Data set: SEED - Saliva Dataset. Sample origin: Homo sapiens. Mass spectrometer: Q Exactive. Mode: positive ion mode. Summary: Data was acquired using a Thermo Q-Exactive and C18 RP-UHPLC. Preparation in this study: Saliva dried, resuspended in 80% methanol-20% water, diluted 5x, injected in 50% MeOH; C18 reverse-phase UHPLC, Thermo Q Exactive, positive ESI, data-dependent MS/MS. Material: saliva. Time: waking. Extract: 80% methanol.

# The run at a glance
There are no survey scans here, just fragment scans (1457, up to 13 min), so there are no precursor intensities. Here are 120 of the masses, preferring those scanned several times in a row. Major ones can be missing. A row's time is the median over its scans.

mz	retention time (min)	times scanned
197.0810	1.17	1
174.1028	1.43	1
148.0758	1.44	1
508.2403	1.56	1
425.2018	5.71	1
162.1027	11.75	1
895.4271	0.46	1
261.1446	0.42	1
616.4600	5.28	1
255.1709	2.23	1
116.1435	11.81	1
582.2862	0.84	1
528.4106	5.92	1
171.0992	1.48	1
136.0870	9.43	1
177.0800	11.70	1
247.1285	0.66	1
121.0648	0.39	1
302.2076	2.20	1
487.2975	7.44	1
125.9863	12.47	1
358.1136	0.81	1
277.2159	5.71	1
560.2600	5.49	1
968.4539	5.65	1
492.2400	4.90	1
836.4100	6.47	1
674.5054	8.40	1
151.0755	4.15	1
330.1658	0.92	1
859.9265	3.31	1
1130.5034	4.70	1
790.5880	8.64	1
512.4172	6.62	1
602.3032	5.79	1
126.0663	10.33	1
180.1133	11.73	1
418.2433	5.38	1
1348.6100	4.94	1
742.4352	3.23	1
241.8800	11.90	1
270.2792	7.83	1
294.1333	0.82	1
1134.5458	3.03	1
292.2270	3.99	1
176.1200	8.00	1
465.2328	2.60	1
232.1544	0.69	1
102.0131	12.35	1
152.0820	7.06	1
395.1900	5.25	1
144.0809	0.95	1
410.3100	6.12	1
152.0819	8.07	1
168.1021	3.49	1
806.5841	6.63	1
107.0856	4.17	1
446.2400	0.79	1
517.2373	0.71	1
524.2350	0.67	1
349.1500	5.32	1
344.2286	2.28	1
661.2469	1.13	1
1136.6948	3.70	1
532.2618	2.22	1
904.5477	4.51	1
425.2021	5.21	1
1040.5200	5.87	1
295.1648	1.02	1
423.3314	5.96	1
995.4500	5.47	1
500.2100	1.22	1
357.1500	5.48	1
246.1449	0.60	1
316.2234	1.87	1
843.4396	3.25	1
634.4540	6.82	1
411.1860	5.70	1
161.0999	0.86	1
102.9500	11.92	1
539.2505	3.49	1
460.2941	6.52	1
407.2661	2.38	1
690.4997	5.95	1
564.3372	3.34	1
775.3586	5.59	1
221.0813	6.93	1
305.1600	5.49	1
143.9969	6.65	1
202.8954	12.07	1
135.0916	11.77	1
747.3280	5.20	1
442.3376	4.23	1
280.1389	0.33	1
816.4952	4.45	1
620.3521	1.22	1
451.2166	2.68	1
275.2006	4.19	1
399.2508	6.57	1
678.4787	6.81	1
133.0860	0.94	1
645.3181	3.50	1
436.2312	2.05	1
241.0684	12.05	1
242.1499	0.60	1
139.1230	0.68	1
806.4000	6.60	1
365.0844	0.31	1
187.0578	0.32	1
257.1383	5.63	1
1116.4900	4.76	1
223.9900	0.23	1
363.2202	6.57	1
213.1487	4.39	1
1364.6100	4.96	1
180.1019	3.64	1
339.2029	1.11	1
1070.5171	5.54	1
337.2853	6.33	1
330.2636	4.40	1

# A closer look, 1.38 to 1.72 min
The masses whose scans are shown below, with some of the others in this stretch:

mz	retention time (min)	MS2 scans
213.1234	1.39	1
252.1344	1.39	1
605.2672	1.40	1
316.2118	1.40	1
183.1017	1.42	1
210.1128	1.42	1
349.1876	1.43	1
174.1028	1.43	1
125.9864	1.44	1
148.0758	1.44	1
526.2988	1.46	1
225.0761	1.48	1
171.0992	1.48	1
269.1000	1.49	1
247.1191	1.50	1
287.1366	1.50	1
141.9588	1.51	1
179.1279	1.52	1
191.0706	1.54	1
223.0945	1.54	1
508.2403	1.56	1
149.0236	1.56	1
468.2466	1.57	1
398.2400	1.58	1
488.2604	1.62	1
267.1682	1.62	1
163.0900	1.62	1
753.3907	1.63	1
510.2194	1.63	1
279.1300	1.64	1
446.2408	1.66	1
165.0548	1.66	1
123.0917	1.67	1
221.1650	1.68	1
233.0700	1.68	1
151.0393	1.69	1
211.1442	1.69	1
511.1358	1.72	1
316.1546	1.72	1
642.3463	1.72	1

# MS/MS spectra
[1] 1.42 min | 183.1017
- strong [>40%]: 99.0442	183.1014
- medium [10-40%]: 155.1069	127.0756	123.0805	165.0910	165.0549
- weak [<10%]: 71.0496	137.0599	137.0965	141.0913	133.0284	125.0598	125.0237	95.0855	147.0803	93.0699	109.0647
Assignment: Ion formula C10H15O3+; adduct and structure open.
Peak formulas, by exact mass:
m/z 71.0496 C4H7O+
m/z 93.0699 C7H9+
m/z 95.0855 C7H11+
m/z 99.0442 C5H7O2+
m/z 109.0647 C7H9O+
m/z 123.0805 C8H11O+
m/z 125.0237 C6H5O3+
m/z 125.0598 C7H9O2+
m/z 127.0756 C7H11O2+
m/z 137.0599 C8H9O2+
m/z 137.0965 C9H13O+
m/z 141.0913 C8H13O2+
m/z 147.0803 C10H11O+
m/z 155.1069 C9H15O2+
m/z 165.0910 C10H13O2+
m/z 183.1014 C10H15O3+ (precursor)

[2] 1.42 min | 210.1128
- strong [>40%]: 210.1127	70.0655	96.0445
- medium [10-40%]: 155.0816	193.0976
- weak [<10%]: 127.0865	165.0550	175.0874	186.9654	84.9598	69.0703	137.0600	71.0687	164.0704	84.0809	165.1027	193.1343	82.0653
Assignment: Ion formula C11H16NO3+; adduct and structure open.
Peak formulas, by exact mass:
m/z 69.0703 C5H9+
m/z 70.0655 C4H8N+
m/z 96.0445 C5H6NO+
m/z 137.0600 C8H9O2+
m/z 165.0550 C9H9O3+
m/z 210.1127 C11H16NO3+ (precursor)

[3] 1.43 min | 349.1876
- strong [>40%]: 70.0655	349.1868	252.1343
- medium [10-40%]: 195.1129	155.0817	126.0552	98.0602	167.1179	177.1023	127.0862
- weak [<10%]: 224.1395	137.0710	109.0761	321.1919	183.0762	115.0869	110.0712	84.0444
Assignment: Ion C17H25N4O4+, likely [M+H]+ of C17H24N4O4; structure open.
Candidates, with the chance of each:
0.14 O=C1NCC(=O)N2CCCC2C(=O)N2CCCC2C(=O)N2CCCC12 as [M+H]+ (in silico)
0.04 O=C(O)C1CCCN1C(=O)CNC(=O)C1CCCN1C(=O)C1CCCN1 as [M+H-H2O]+ (in silico)
0.82 other
Peak formulas, by exact mass:
m/z 70.0655 C4H8N+
m/z 98.0602 C5H8NO+
m/z 109.0761 C6H9N2+
m/z 126.0552 C6H8NO2+
m/z 127.0862 C6H11N2O+
m/z 137.0710 C7H9N2O+
m/z 155.0817 C7H11N2O2+
m/z 167.1179 C9H15N2O+
m/z 177.1023 C10H13N2O+
m/z 195.1129 C10H15N2O2+
m/z 224.1395 C11H18N3O2+
m/z 252.1343 C12H18N3O3+
m/z 321.1919 C16H25N4O3+
m/z 349.1868 C17H25N4O4+ (precursor)

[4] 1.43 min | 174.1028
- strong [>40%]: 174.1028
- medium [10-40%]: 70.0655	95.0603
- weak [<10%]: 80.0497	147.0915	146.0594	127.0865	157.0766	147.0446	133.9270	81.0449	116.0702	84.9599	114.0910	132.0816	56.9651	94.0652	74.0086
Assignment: Ion C10H12N3+, likely [M+H]+ of C10H11N3; structure open.
Peak formulas, by exact mass:
m/z 70.0655 C4H8N+
m/z 80.0497 C5H6N+
m/z 81.0449 C4H5N2+
m/z 94.0652 C6H8N+
m/z 95.0603 C5H7N2+
m/z 132.0816 C9H10N+
m/z 147.0915 C9H11N2+
m/z 157.0766 C10H9N2+
m/z 174.1028 C10H12N3+ (precursor)

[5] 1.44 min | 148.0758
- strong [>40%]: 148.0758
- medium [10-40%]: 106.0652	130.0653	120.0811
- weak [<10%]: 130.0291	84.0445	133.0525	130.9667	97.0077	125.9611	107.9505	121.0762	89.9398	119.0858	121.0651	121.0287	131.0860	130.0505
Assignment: Ion formula C9H10NO+; adduct and structure open.
Candidates for C9H9NO [M+H]+, with the chance of each:
0.38 O=C1CCc2ccccc2N1
0.05 2,3-dihydro-1H-quinolin-4-one, O=C1CCNc2ccccc21
0.57 other
Peak formulas, by exact mass:
m/z 84.0445 C4H6NO+
m/z 106.0652 C7H8N+
m/z 120.0811 C8H10N+
m/z 121.0651 C8H9O+
m/z 130.0653 C9H8N+
m/z 133.0525 C8H7NO+•
m/z 148.0758 C9H10NO+ (precursor)

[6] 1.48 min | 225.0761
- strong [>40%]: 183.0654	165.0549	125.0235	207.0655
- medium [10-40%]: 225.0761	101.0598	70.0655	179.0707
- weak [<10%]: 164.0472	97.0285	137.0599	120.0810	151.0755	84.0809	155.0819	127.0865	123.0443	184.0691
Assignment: Level 4: C11H12O5 | [M+H]+.
Peak formulas, by exact mass:
m/z 97.0285 C5H5O2+
m/z 101.0598 C5H9O2+
m/z 125.0235 C6H5O3+
m/z 137.0599 C8H9O2+
m/z 151.0755 C9H11O2+
m/z 165.0549 C9H9O3+
m/z 179.0707 C10H11O3+
m/z 183.0654 C9H11O4+
m/z 207.0655 C11H11O4+
m/z 225.0761 C11H13O5+ (precursor)

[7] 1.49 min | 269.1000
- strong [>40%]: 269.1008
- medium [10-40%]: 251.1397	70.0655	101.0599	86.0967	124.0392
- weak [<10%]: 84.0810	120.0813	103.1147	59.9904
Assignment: Tentative composition C12H14N4NaO2+. Another ion of the same compound would help confirm this.
Peak formulas, by exact mass:
m/z 70.0655 C4H8N+
m/z 84.0810 C5H10N+
m/z 101.0599 C5H9O2+
m/z 120.0813 C8H10N+
m/z 124.0392 C6H6NO2+
m/z 269.1008 C12H14N4NaO2+ (precursor)

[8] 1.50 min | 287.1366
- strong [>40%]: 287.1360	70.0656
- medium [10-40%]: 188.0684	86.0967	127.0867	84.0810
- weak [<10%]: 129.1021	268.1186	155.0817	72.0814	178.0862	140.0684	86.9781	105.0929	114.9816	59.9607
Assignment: Ion C14H20N2NaO3+, likely [M+Na]+ of C14H20N2O3; structure open. Class: Carboxylic acids and derivatives.
Candidates for C14H20N2O3 [M+Na]+, with the chance of each:
0.17 Valylphenylalanine, CC(C)C(N)C(=O)NC(Cc1ccccc1)C(=O)O
0.09 Phenylalanylvaline, CC(C)C(NC(=O)C(N)Cc1ccccc1)C(=O)O
0.74 other
Peak formulas, by exact mass:
m/z 70.0656 C4H8N+
m/z 72.0814 C4H10N+
m/z 84.0810 C5H10N+
m/z 86.0967 C5H12N+
m/z 127.0867 C6H11N2O+
m/z 129.1021 C6H13N2O+
m/z 140.0684 C5H11NNaO2+
m/z 155.0817 C7H11N2O2+
m/z 178.0862 C10H12NO2+
m/z 188.0684 C9H11NNaO2+
m/z 287.1360 C14H20N2NaO3+ (precursor)

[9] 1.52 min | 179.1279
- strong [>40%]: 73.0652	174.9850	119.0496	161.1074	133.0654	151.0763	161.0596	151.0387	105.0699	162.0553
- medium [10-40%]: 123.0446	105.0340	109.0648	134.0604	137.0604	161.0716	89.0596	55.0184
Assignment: Tentative composition C8H19O4+.

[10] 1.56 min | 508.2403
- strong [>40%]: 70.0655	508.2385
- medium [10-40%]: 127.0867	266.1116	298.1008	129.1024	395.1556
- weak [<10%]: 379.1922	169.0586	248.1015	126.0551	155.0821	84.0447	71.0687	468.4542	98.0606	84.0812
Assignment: Tentative composition C21H35N5NaO8+. Another ion of the same compound would help confirm this.
Peak formulas, by exact mass:
m/z 70.0655 C4H8N+
m/z 84.0447 C4H6NO+
m/z 84.0812 C5H10N+
m/z 98.0606 C5H8NO+
m/z 126.0551 C6H8NO2+
m/z 127.0867 C6H11N2O+
m/z 129.1024 C6H13N2O+
m/z 155.0821 C7H11N2O2+
m/z 169.0586 C5H10N2NaO3+
m/z 248.1015 C10H15N3NaO3+
m/z 266.1116 C10H17N3NaO4+
m/z 508.2385 C21H35N5NaO8+ (precursor)

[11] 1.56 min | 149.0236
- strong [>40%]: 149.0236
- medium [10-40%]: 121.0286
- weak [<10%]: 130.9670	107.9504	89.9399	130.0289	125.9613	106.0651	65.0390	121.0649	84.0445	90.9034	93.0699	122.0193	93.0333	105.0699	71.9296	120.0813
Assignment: Ion formula C8H5O3+; adduct and structure open.

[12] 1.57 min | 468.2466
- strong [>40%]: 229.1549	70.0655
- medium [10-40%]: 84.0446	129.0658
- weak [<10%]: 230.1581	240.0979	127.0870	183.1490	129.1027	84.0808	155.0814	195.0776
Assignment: Tentative composition C21H34N5O7+. This scan alone may not settle the call.
Peak formulas, by exact mass:
m/z 70.0655 C4H8N+
m/z 84.0446 C4H6NO+
m/z 129.0658 C5H9N2O2+
m/z 229.1549 C11H21N2O3+
m/z 240.0979 C10H14N3O4+

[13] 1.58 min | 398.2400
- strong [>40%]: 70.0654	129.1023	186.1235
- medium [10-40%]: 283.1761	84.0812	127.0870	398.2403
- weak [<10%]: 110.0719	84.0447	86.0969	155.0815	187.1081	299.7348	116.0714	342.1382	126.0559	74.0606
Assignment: Ion C18H32N5O5+, likely [M+H]+ of C18H31N5O5; structure open. Class: Polypeptides.
Candidates for C18H31N5O5 [M+H]+, with the chance of each:
0.22 NCCCCC(NC(=O)CNC(=O)C1CCCN1)C(=O)N1CCCC1C(=O)O (in silico)
0.78 other
Peak formulas, by exact mass:
m/z 70.0654 C4H8N+
m/z 84.0447 C4H6NO+
m/z 84.0812 C5H10N+
m/z 86.0969 C5H12N+
m/z 110.0719 C5H8N3+
m/z 116.0714 C5H10NO2+
m/z 127.0870 C6H11N2O+
m/z 129.1023 C6H13N2O+
m/z 155.0815 C7H11N2O2+
m/z 186.1235 C8H16N3O2+
m/z 187.1081 C8H15N2O3+
m/z 283.1761 C13H23N4O3+
m/z 398.2403 C18H32N5O5+ (precursor)

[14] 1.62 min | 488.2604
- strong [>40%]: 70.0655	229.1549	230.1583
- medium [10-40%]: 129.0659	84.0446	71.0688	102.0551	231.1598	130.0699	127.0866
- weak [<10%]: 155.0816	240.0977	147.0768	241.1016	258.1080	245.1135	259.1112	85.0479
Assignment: Small ions: 155.0816 C7H11N2O2+, 147.0768 C5H11N2O3+, 129.0659 C5H9N2O2+, 127.0866 C6H11N2O+, 102.0551 C4H8NO2+, 84.0446 C4H6NO+, 70.0655 C4H8N+. No confident formula. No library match.

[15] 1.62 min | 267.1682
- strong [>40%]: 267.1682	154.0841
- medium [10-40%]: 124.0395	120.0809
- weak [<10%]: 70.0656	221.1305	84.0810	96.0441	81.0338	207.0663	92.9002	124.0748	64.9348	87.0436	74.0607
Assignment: Tentatively Leucylleucine, CC(C)CC(N)C(=O)NC(CC(C)C)C(=O)O or a related isomer (C12H24N2O3, [M+Na]+). Class: Carboxylic acids and derivatives.
Candidates for C12H24N2O3 [M+Na]+, with the chance of each:
0.33 Leucylleucine, CC(C)CC(N)C(=O)NC(CC(C)C)C(=O)O
0.13 H-Ile-Leu-OH, CCC(C)C(N)C(=O)NC(CC(C)C)C(=O)O
0.10 H-Leu-Ile-OH, CCC(C)C(NC(=O)C(N)CC(C)C)C(=O)O
0.06 Isoleucylisoleucine, CCC(C)C(N)C(=O)NC(C(=O)O)C(C)CC
0.38 other
Peak formulas, by exact mass:
m/z 70.0656 C4H8N+
m/z 74.0607 C3H8NO+
m/z 81.0338 C5H5O+
m/z 84.0810 C5H10N+
m/z 87.0436 C4H7O2+
m/z 96.0441 C5H6NO+
m/z 120.0809 C8H10N+
m/z 124.0395 C6H6NO2+
m/z 154.0841 C6H13NNaO2+
m/z 267.1682 C12H24N2NaO3+ (precursor)

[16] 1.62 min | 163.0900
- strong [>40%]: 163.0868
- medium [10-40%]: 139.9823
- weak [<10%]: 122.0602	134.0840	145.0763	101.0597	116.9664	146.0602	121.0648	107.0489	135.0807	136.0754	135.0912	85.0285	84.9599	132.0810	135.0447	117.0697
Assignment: No confident formula. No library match.

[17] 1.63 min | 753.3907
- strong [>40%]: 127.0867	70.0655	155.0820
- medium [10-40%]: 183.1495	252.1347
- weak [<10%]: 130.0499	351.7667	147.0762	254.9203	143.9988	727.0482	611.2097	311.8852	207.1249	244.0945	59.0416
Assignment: Ion C32H53N10O11+, likely [M+H]+ of C32H52N10O11; structure open.
Candidates for C32H52N10O11 [M+H]+, with the chance of each:
0.09 CC(C)CC(NC(=O)C1CCCN1C(=O)C1CCCN1C(=O)CN)C(=O)NCC(=O)NCC(=O)NC(CCC(N)=O)C(=O)NC(CCC(N)=O)C(=O)O (in silico)
0.06 CCC(C)C(NC(=O)C1CCCN1C(=O)C1CCCN1C(=O)CN)C(=O)NCC(=O)NCC(=O)NC(CCC(N)=O)C(=O)NC(CCC(N)=O)C(=O)O (in silico)
0.85 other
Peak formulas, by exact mass:
m/z 70.0655 C4H8N+
m/z 127.0867 C6H11N2O+
m/z 130.0499 C5H8NO3+
m/z 147.0762 C5H11N2O3+
m/z 155.0820 C7H11N2O2+
m/z 183.1495 C10H19N2O+
m/z 207.1249 C10H15N4O+
m/z 244.0945 C10H10N7O+
m/z 252.1347 C12H18N3O3+

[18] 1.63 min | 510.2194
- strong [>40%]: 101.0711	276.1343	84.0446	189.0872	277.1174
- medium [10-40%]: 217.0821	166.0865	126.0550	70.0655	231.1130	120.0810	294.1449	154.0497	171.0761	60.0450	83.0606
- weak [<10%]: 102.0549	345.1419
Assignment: Ion C22H32N5O9+, likely [M+H]+ of C22H31N5O9; structure open. Class: Polypeptides.
Candidates for C22H31N5O9 [M+H]+, with the chance of each:
0.17 NC(=O)CCC(NC(=O)C(CCC(=O)O)NC(=O)C(N)CO)C(=O)NC(Cc1ccccc1)C(=O)O (in silico)
0.83 other
Peak formulas, by exact mass:
m/z 60.0450 C2H6NO+
m/z 70.0655 C4H8N+
m/z 83.0606 C4H7N2+
m/z 84.0446 C4H6NO+
m/z 101.0711 C4H9N2O+
m/z 102.0549 C4H8NO2+
m/z 120.0810 C8H10N+
m/z 126.0550 C6H8NO2+
m/z 154.0497 C7H8NO3+
m/z 166.0865 C9H12NO2+
m/z 171.0761 C7H11N2O3+
m/z 189.0872 C7H13N2O4+
m/z 217.0821 C8H13N2O5+
m/z 231.1130 C13H15N2O2+
m/z 276.1343 C14H18N3O3+
m/z 277.1174 C12H15N5O3+•
m/z 294.1449 C14H20N3O4+
m/z 345.1419 C13H21N4O7+

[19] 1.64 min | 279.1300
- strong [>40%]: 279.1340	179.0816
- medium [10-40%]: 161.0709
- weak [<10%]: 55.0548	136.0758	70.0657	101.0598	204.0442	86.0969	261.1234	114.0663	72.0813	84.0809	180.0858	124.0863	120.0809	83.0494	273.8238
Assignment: Small ions: 136.0758 C8H10NO+, 114.0663 C4H8N3O+, 101.0598 C5H9O2+, 86.0969 C5H12N+, 70.0657 C4H8N+, 55.0548 C4H7+. No confident formula. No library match.

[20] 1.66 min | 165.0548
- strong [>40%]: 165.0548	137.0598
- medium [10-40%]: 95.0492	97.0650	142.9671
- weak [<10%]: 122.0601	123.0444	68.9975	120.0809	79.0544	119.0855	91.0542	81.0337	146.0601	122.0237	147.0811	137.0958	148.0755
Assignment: Precursor loses CO to 137.0598, C2H2O to 123.0444, C3H2O3 to 79.0544. Candidate ion formulas, none certain: C9H9O3+, score 0.94. Under C9H9O3+: assigned product ions: 137.0598 C8H9O2+, 123.0444 C7H7O2+, 95.0492 C6H7O+, 91.0542 C7H7+, 81.0337 C5H5O+, 79.0544 C6H7+, 68.9975 C3HO2+. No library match.

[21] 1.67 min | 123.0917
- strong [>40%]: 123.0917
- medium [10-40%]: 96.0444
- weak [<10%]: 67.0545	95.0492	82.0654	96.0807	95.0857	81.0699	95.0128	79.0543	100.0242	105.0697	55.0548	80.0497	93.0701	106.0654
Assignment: Ion formula C7H11N2+; adduct and structure open.

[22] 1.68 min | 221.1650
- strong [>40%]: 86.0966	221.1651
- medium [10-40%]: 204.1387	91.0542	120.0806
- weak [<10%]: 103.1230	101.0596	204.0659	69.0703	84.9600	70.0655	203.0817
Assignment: Ion C13H21N2O+, likely [M+H]+ of C13H20N2O; structure open. Class: Benzene and substituted derivatives.
Candidates for C13H20N2O [M+H]+, with the chance of each:
0.23 N-(5-aminopentyl)-2-phenylacetamide, NCCCCCNC(=O)Cc1ccccc1 (in silico)
0.77 other
Peak formulas, by exact mass:
m/z 86.0966 C5H12N+
m/z 91.0542 C7H7+
m/z 103.1230 C5H15N2+
m/z 120.0806 C8H10N+
m/z 204.1387 C13H18NO+
m/z 221.1651 C13H21N2O+ (precursor)

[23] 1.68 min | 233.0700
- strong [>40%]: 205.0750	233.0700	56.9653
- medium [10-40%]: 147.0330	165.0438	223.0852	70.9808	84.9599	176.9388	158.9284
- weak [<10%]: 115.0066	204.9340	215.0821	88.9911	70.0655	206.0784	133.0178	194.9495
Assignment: Reads as calcium adduct ion (CaC8H17O5+).

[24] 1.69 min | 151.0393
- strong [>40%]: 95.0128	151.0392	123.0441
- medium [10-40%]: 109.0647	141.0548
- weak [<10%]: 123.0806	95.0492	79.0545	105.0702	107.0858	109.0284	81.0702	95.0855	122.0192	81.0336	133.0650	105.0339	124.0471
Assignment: Ion formula C8H7O3+; adduct and structure open.
Peak formulas, by exact mass:
m/z 79.0545 C6H7+
m/z 95.0128 C5H3O2+
m/z 95.0492 C6H7O+
m/z 123.0441 C7H7O2+
m/z 151.0392 C8H7O3+ (precursor)

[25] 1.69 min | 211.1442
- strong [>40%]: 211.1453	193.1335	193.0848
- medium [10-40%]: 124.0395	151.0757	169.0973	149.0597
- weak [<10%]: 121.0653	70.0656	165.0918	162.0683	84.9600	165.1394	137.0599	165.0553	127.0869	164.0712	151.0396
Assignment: Ion formula C11H19N2O2+; adduct and structure open.
Peak formulas, by exact mass:
m/z 70.0656 C4H8N+
m/z 121.0653 C8H9O+
m/z 124.0395 C6H6NO2+
m/z 127.0869 C6H11N2O+
m/z 137.0599 C8H9O2+
m/z 151.0757 C9H11O2+
m/z 165.0918 C10H13O2+
m/z 165.1394 C10H17N2+
m/z 169.0973 C8H13N2O2+
m/z 193.1335 C11H17N2O+
m/z 211.1453 C11H19N2O2+ (precursor)

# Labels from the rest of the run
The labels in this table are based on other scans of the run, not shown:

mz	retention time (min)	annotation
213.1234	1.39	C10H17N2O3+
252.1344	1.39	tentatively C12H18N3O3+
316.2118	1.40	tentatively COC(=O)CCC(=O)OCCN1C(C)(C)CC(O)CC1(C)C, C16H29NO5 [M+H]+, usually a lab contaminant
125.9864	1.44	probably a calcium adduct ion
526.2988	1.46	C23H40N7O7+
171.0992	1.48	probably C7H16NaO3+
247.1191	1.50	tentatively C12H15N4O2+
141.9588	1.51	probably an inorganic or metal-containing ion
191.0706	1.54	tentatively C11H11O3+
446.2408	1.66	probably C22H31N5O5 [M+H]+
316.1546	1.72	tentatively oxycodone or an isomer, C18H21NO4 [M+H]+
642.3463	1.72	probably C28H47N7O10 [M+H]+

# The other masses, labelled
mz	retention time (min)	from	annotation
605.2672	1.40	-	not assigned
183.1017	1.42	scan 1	C10H15O3+
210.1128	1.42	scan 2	C11H16NO3+
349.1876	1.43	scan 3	probably C17H24N4O4 [M+H]+
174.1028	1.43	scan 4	probably C10H11N3 [M+H]+
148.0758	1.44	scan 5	C9H10NO+
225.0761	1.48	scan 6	probably C11H12O5 [M+H]+
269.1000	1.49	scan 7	tentatively C12H14N4NaO2+
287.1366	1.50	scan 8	probably C14H20N2O3 [M+Na]+
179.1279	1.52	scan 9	tentatively C8H19O4+
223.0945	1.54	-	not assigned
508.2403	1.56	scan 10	tentatively C21H35N5NaO8+
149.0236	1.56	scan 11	probably C8H5O3+
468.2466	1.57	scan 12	tentatively C21H34N5O7+
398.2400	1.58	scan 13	probably C18H31N5O5 [M+H]+
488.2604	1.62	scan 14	not assigned
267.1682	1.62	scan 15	tentatively Leucylleucine or an isomer, C12H24N2O3 [M+Na]+
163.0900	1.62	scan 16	not assigned
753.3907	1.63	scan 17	probably C32H52N10O11 [M+H]+
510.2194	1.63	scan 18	probably C22H31N5O9 [M+H]+
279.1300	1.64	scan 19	not assigned
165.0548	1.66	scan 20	not assigned
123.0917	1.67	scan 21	probably C7H11N2+
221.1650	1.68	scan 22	probably C13H20N2O [M+H]+
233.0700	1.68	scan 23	probably a calcium adduct ion
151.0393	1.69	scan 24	C8H7O3+
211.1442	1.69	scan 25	C11H19N2O2+
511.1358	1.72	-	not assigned